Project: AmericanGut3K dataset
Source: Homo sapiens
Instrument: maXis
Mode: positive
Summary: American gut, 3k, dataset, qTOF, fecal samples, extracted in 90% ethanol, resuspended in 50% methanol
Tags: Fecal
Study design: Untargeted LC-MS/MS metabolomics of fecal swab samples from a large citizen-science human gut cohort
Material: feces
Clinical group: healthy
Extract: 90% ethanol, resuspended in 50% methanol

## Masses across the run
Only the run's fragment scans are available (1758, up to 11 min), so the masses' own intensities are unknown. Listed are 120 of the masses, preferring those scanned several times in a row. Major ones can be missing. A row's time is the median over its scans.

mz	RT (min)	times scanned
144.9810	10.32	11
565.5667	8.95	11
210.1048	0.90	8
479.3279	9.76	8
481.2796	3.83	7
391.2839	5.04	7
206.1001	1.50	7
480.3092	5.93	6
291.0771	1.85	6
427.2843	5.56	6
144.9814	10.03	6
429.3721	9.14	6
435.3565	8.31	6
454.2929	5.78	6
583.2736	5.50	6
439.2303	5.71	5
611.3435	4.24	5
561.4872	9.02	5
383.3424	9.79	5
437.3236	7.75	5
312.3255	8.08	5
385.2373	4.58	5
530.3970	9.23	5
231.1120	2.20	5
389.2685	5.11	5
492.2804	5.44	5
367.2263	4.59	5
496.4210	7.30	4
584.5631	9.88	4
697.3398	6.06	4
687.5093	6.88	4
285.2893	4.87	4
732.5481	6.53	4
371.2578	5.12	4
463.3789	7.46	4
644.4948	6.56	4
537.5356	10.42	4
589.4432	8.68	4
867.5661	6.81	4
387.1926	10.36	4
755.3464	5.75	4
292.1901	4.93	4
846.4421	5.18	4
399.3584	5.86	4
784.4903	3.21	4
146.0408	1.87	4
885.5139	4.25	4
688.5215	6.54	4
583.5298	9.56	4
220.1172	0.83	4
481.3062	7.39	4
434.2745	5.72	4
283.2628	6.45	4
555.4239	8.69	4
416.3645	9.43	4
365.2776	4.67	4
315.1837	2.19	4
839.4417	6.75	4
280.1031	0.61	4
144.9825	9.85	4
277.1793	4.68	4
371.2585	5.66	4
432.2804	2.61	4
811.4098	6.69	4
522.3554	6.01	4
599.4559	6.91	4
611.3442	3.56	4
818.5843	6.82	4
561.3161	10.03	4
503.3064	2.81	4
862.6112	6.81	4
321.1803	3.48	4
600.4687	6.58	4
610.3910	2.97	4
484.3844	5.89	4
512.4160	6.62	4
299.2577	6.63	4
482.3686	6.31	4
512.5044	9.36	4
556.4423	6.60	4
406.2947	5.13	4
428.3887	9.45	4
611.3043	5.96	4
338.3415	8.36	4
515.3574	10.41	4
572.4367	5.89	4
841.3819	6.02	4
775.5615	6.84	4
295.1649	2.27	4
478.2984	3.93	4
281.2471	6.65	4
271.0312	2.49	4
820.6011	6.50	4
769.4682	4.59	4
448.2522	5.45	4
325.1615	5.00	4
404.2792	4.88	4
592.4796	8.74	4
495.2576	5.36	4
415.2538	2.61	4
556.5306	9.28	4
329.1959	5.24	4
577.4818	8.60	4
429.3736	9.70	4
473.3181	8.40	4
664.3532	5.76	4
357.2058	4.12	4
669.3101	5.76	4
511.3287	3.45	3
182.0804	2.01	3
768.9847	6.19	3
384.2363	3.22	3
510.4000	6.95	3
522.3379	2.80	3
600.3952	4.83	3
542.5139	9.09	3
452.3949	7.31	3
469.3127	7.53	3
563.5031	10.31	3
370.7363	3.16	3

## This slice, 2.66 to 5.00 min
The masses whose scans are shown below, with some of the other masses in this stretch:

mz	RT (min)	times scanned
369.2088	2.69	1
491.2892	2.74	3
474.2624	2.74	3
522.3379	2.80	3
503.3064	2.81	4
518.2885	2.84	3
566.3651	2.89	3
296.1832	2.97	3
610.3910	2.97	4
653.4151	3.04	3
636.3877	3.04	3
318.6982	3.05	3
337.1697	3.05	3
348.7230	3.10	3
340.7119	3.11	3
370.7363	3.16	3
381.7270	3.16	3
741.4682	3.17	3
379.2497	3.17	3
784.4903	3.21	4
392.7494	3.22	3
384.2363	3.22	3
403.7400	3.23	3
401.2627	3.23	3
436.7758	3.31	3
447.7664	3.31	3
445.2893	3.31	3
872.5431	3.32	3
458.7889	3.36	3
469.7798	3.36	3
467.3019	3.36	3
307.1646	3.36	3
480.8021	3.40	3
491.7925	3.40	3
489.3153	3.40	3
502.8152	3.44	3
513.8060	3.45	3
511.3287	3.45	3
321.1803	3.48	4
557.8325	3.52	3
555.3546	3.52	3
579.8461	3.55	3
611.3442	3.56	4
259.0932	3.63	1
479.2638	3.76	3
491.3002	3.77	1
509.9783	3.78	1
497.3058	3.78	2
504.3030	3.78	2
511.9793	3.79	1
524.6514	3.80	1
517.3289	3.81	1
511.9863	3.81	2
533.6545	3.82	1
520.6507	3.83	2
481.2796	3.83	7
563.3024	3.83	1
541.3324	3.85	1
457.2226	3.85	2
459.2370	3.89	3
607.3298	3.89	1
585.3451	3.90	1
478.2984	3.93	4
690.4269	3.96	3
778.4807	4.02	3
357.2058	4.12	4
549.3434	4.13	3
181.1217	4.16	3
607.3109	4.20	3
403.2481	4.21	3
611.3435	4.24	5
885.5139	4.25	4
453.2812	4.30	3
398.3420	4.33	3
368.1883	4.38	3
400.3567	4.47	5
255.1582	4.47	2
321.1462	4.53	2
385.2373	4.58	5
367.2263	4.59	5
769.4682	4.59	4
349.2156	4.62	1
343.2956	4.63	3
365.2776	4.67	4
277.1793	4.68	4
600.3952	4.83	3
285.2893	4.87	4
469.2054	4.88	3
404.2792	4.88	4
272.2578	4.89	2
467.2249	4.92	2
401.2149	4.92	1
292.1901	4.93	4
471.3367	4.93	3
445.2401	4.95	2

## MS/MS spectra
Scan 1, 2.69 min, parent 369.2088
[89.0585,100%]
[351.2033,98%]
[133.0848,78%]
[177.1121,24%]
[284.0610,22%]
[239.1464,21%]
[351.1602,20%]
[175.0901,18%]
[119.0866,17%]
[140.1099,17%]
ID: Fragments with one fitting formula: 89.0585 C4H9O2+. No formula scored well. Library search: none.

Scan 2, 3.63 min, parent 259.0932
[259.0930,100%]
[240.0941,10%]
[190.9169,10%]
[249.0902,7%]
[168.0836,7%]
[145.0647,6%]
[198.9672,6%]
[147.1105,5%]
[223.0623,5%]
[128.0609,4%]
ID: Ion formula probably C13H16NaO4+. Another ion of the same compound would help confirm this.

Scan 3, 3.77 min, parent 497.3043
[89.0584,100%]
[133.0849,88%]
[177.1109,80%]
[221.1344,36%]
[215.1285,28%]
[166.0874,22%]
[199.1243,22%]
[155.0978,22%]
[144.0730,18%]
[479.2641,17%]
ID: No formula scored well. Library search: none.

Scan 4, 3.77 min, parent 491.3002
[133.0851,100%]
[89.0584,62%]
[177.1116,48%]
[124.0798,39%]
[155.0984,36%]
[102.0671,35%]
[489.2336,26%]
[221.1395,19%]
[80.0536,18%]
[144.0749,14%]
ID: Ion formula probably C28H43O7+. This scan alone may not settle the call.

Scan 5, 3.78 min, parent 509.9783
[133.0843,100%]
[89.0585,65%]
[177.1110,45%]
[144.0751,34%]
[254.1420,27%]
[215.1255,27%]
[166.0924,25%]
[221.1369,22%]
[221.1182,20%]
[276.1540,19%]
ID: Fragments with one fitting formula: 89.0585 C4H9O2+. No formula scored well. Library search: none.

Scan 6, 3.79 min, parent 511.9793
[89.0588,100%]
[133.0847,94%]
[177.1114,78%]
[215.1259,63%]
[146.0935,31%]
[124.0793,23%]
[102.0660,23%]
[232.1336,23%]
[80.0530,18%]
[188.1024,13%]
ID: Fragments with one fitting formula: 89.0588 C4H9O2+. No formula scored well. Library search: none.

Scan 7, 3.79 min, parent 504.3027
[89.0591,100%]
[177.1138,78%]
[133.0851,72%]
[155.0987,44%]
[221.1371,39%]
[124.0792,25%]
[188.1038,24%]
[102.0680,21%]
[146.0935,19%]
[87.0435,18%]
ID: The ion is C21H46NO12+. This scan alone may not settle the call. (p = 0.91).
Peak formulas, by exact mass:
  87.0435 = C4H7O2+
  89.0591 = C4H9O2+
  133.0851 = C6H13O3+
  177.1138 = C11H15NO+•
  221.1371 = C10H21O5+

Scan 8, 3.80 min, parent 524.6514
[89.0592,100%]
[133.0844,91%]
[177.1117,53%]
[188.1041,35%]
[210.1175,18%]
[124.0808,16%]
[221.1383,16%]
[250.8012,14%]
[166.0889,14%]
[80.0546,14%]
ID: Fragments with one fitting formula: 89.0592 C4H9O2+. No formula scored well. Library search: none.

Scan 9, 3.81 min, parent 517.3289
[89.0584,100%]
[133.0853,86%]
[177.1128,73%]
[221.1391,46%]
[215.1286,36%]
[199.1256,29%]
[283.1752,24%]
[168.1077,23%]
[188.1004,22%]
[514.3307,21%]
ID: Ion formula probably C27H50O7P+.

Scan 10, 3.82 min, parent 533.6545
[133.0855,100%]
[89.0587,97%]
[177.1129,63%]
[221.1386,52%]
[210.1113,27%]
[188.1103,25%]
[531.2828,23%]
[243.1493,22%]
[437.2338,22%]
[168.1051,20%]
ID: Fragments with one fitting formula: 89.0587 C4H9O2+. No formula scored well. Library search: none.

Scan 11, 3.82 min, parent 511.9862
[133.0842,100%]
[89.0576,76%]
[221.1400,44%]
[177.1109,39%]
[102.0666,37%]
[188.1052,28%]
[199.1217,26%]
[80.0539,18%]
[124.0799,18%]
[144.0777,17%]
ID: No formula scored well. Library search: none.

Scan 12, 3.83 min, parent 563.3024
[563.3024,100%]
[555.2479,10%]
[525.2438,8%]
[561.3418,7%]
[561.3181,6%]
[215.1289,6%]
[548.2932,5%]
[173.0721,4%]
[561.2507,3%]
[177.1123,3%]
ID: Ion formula probably C27H47O12+. This scan alone may not settle the call.

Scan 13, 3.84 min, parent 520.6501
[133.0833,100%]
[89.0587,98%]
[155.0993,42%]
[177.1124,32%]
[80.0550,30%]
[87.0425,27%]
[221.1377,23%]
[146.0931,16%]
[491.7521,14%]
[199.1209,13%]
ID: Fragments with one fitting formula: 89.0587 C4H9O2+. No formula scored well. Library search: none.

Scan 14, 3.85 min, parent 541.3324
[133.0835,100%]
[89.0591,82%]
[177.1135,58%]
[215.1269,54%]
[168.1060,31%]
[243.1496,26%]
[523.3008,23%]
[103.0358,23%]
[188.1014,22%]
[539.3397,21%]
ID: Fragments with one fitting formula: 89.0591 C4H9O2+. No formula scored well. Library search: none.

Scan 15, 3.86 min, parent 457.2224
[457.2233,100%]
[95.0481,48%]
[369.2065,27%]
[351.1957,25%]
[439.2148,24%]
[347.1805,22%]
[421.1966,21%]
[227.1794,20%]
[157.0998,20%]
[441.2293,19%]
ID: Ion formula probably C26H33O7+.

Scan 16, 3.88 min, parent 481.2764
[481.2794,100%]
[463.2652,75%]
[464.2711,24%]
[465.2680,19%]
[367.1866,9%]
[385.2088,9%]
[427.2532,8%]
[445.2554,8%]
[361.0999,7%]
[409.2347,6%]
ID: Ion C26H41O8+, likely [M+H]+ of C26H40O8; structure open. This scan alone may not settle the call. (p = 0.75).
Peak formulas, by exact mass:
  409.2347 = C26H33O4+
  445.2554 = C26H37O6+ loss of 2 H2O
  463.2652 = C26H39O7+ loss of H2O
  481.2794 = precursor

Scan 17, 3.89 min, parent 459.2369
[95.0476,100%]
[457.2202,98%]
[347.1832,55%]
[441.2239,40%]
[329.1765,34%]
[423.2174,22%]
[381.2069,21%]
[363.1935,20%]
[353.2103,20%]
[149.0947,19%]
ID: Ion C26H35O7+, likely [M+H]+ of C26H34O7; structure open.

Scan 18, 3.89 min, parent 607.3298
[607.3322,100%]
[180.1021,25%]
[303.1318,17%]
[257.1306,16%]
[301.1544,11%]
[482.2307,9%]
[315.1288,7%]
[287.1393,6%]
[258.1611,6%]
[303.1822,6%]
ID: Ion formula probably C29H51O13+. This scan alone may not settle the call.

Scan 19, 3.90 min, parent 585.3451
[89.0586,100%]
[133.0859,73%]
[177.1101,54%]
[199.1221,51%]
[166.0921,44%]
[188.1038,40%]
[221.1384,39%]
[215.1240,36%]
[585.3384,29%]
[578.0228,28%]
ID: Ion formula probably C27H53O13+. Much of the strong signal is not assigned to this ion.

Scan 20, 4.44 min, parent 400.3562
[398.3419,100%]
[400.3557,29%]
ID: The ion is C27H46NO+. This scan alone may not settle the call.

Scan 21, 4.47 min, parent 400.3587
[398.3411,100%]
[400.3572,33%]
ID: Ion formula probably C27H46NO+. This scan alone may not settle the call.

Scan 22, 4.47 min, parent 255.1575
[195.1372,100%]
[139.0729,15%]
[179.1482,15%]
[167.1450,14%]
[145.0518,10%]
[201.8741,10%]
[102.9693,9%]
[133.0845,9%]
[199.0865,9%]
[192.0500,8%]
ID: Ion formula probably C12H24NaO4+. (p = 0.85).
Peak formulas, by exact mass:
  139.0729 = C6H12NaO2+ loss of C6H12O2
  195.1372 = C12H19O2+

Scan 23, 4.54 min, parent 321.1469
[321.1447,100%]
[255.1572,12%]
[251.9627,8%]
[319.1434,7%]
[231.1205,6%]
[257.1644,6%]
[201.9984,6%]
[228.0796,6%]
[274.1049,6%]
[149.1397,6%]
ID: No formula scored well. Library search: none.

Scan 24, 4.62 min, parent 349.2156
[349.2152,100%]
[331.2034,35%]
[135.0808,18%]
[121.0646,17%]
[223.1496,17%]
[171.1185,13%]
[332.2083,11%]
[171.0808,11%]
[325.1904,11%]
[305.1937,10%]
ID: Ion formula probably C24H29O2+.

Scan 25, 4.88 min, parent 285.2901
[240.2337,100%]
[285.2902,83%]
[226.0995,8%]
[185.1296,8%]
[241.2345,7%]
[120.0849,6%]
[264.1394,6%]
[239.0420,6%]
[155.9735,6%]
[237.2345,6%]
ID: The ion is C17H37N2O+. This scan alone may not settle the call.

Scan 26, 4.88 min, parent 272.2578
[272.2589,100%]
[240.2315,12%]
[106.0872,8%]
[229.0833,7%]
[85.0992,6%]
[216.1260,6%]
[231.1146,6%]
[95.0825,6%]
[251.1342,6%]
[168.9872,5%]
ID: Ion C16H34NO2+, likely [M+H]+ of C16H33NO2; structure open.

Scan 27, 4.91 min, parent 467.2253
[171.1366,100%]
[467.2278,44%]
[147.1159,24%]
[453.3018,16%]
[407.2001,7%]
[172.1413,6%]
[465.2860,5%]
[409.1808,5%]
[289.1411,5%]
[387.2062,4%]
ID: Ion formula probably C22H36NaO9+. This scan alone may not settle the call. (p = 0.75).
Peak formulas, by exact mass:
  147.1159 = C11H15+
  171.1366 = C10H19O2+
  289.1411 = C15H22NaO4+ loss of C7H14O5
  409.1808 = C19H30NaO8+ loss of C3H6O
  467.2278 = precursor

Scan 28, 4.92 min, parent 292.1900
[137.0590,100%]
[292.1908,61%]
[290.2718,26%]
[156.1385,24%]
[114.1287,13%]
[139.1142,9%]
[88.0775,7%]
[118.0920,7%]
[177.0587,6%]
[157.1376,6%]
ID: Ion C17H26NO3+, likely [M+H]+ of C17H25NO3; structure open. (p = 0.84).
Structure candidates for C17H25NO3 [M+H]+, most likely first:
  N-[(4-hydroxy-3-methoxyphenyl)methyl]non-2-enamide, CCCCCCC=CC(=O)NCc1ccc(O)c(OC)c1: 0.12
  N-[(4-hydroxy-3-methoxyphenyl)methyl]non-6-enamide, CCC=CCCCCC(=O)NCc1ccc(O)c(OC)c1: 0.12
  Norcapsaicin, COc1cc(CNC(=O)CCCC=CC(C)C)ccc1O: 0.09
  N-[(4-hydroxy-3-methoxyphenyl)methyl]non-8-enamide, C=CCCCCCCC(=O)NCc1ccc(O)c(OC)c1 (in silico): 0.04
  other: 0.63
Peak formulas, by exact mass:
  137.0590 = C8H9O2+ loss of C9H17NO
  156.1385 = C9H18NO+ loss of C8H8O2
  292.1908 = precursor

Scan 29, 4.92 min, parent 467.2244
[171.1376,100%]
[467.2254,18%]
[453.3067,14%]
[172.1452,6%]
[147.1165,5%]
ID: Ion formula probably C22H36NaO9+. This scan alone may not settle the call. (p = 0.69).
Peak formulas, by exact mass:
  147.1165 = C11H15+
  171.1376 = C10H19O2+
  467.2254 = precursor

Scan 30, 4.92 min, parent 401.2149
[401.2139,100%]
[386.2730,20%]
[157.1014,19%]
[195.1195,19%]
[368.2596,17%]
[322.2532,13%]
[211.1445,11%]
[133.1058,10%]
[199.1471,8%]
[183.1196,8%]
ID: The ion is C18H34NaO8+. This scan alone may not settle the call.

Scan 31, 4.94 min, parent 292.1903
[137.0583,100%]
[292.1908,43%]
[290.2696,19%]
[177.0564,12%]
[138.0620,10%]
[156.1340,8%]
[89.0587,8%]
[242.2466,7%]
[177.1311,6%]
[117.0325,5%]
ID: Ion formula probably C17H26NO3+. This scan alone may not settle the call.

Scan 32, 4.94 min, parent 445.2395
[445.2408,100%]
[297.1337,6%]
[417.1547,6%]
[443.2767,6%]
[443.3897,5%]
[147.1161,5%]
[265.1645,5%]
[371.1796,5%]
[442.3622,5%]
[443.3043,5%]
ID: Ion formula probably C20H38NaO9+. This scan alone may not settle the call.

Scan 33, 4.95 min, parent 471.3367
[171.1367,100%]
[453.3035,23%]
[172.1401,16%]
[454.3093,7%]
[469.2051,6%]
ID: Tentative formulas, best first: C24H47N4O3S+, score 0.15. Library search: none.

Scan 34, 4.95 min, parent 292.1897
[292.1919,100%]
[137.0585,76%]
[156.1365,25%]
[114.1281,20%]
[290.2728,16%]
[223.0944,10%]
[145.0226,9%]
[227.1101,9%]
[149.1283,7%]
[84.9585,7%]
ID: Ion formula probably C17H26NO3+. (p = 0.63).
Structure candidates, most likely first:
  N-[(4-hydroxy-3-methoxyphenyl)methyl]non-6-enamide, CCC=CCCCCC(=O)NCc1ccc(O)c(OC)c1 as [M+H]+: 0.19
  Norcapsaicin, COc1cc(CNC(=O)CCCC=CC(C)C)ccc1O as [M+H]+: 0.10
  N-[(4-hydroxy-3-methoxyphenyl)methyl]non-8-enamide, C=CCCCCCCC(=O)NCc1ccc(O)c(OC)c1 as [M+H]+ (in silico): 0.03
  9-hydroxy-N-[(4-hydroxy-3-methoxyphenyl)methyl]nonanamide, COc1cc(CNC(=O)CCCCCCCCO)ccc1O as [M+H-H2O]+: 0.03
  other: 0.65
Peak formulas, by exact mass:
  114.1281 = C7H16N+ loss of C10H10O3
  137.0585 = C8H9O2+ loss of C9H17NO
  292.1919 = precursor

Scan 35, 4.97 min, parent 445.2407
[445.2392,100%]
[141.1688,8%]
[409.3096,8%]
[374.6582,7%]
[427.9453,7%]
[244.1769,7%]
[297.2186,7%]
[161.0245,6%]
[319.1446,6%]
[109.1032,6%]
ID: The ion is C20H38NaO9+. This scan alone may not settle the call.

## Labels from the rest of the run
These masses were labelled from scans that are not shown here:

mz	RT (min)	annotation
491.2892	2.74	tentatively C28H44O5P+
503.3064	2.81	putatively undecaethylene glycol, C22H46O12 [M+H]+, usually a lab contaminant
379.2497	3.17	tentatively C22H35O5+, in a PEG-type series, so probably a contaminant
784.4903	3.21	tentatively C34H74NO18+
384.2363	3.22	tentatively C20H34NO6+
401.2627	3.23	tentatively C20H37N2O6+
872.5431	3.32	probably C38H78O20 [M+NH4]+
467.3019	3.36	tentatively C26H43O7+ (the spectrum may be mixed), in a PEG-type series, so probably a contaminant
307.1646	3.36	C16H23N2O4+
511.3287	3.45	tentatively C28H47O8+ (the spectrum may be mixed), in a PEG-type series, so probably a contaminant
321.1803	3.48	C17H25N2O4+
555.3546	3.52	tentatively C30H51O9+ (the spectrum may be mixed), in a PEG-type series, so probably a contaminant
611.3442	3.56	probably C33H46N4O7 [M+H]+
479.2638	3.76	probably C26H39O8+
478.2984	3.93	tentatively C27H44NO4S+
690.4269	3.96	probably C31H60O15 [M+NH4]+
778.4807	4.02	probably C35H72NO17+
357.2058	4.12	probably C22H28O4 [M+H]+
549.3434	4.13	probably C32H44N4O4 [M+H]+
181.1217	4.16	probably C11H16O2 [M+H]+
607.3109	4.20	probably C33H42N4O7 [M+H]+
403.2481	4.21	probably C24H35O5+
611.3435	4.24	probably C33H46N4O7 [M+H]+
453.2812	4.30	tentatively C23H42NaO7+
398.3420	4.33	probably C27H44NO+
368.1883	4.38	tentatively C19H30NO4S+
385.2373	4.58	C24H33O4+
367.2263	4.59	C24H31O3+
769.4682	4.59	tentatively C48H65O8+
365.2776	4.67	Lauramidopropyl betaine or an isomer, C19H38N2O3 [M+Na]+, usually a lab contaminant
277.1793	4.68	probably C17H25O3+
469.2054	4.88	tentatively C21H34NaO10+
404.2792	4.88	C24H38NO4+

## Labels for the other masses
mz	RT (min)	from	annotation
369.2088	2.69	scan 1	unlabelled
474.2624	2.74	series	likely an ethoxylated polymer, in a series with steps of C2H4O
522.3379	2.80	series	likely an ethoxylated polymer, in a series with steps of C2H4O
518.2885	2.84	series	likely an ethoxylated polymer, in a series with steps of C2H4O
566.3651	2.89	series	likely an ethoxylated polymer, in a series with steps of C2H4O
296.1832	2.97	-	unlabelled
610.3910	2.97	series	likely an ethoxylated polymer, in a series with steps of C2H4O
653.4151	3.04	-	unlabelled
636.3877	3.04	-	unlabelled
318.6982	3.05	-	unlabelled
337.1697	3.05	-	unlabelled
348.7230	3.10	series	likely an ethoxylated polymer, in a series with steps of C2H4O
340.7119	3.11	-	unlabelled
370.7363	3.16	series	likely an ethoxylated polymer, in a series with steps of C2H4O
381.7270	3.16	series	likely an ethoxylated polymer, in a series with steps of C2H4O
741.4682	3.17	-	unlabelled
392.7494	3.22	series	likely an ethoxylated polymer, in a series with steps of C2H4O
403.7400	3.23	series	likely an ethoxylated polymer, in a series with steps of C2H4O
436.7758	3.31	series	likely an ethoxylated polymer, in a series with steps of C2H4O
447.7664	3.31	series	likely an ethoxylated polymer, in a series with steps of C2H4O
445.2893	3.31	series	likely an ethoxylated polymer, in a series with steps of C2H4O
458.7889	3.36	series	likely an ethoxylated polymer, in a series with steps of C2H4O
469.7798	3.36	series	likely an ethoxylated polymer, in a series with steps of C2H4O
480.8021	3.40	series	likely an ethoxylated polymer, in a series with steps of C2H4O
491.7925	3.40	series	likely an ethoxylated polymer, in a series with steps of C2H4O
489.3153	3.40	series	likely an ethoxylated polymer, in a series with steps of C2H4O
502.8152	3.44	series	likely an ethoxylated polymer, in a series with steps of C2H4O
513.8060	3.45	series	likely an ethoxylated polymer, in a series with steps of C2H4O
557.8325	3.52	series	likely an ethoxylated polymer, in a series with steps of C2H4O
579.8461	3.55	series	likely an ethoxylated polymer, in a series with steps of C2H4O
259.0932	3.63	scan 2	tentatively C13H16NaO4+
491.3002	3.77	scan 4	tentatively C28H43O7+, in a PEG-type series, so probably a contaminant
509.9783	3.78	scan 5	unlabelled
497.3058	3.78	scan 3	unlabelled
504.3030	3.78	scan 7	probably C21H46NO12+
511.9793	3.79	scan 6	unlabelled
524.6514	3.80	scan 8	unlabelled
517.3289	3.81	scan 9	tentatively C27H50O7P+
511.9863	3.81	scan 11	unlabelled
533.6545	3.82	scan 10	unlabelled
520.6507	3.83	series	likely an ethoxylated polymer, in a series with steps of C2H4O
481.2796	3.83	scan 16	probably C26H40O8 [M+H]+
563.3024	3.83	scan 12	tentatively C27H47O12+
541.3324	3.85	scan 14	unlabelled
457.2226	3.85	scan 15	tentatively C26H33O7+
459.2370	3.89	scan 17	probably C26H34O7 [M+H]+
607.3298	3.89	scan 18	tentatively C29H51O13+
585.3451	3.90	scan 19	tentatively C27H53O13+ (the spectrum may be mixed)
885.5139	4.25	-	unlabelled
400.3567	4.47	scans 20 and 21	probably C27H46NO+
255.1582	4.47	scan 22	tentatively C12H24NaO4+
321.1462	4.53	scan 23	unlabelled
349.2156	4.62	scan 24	tentatively C24H29O2+
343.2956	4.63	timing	probably [M+H]+ of the molecule that gives 365.2776 (Lauramidopropyl betaine or an isomer), usually a lab contaminant
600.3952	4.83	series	likely an ethoxylated polymer, in a series with steps of C2H4O
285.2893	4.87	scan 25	probably C17H37N2O+
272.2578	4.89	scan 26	probably C16H33NO2 [M+H]+
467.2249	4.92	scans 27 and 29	tentatively C22H36NaO9+
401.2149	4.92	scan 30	probably C18H34NaO8+
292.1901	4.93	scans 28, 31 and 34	probably C17H25NO3 [M+H]+
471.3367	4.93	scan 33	unlabelled
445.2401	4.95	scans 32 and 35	tentatively C20H38NaO9+

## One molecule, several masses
- At 4.67 min, 2 masses probably come from one molecule, Lauramidopropyl betaine or an isomer (C19H38N2O3), usually a lab contaminant: 365.2776 [M+Na]+ and 343.2956 [M+H]+.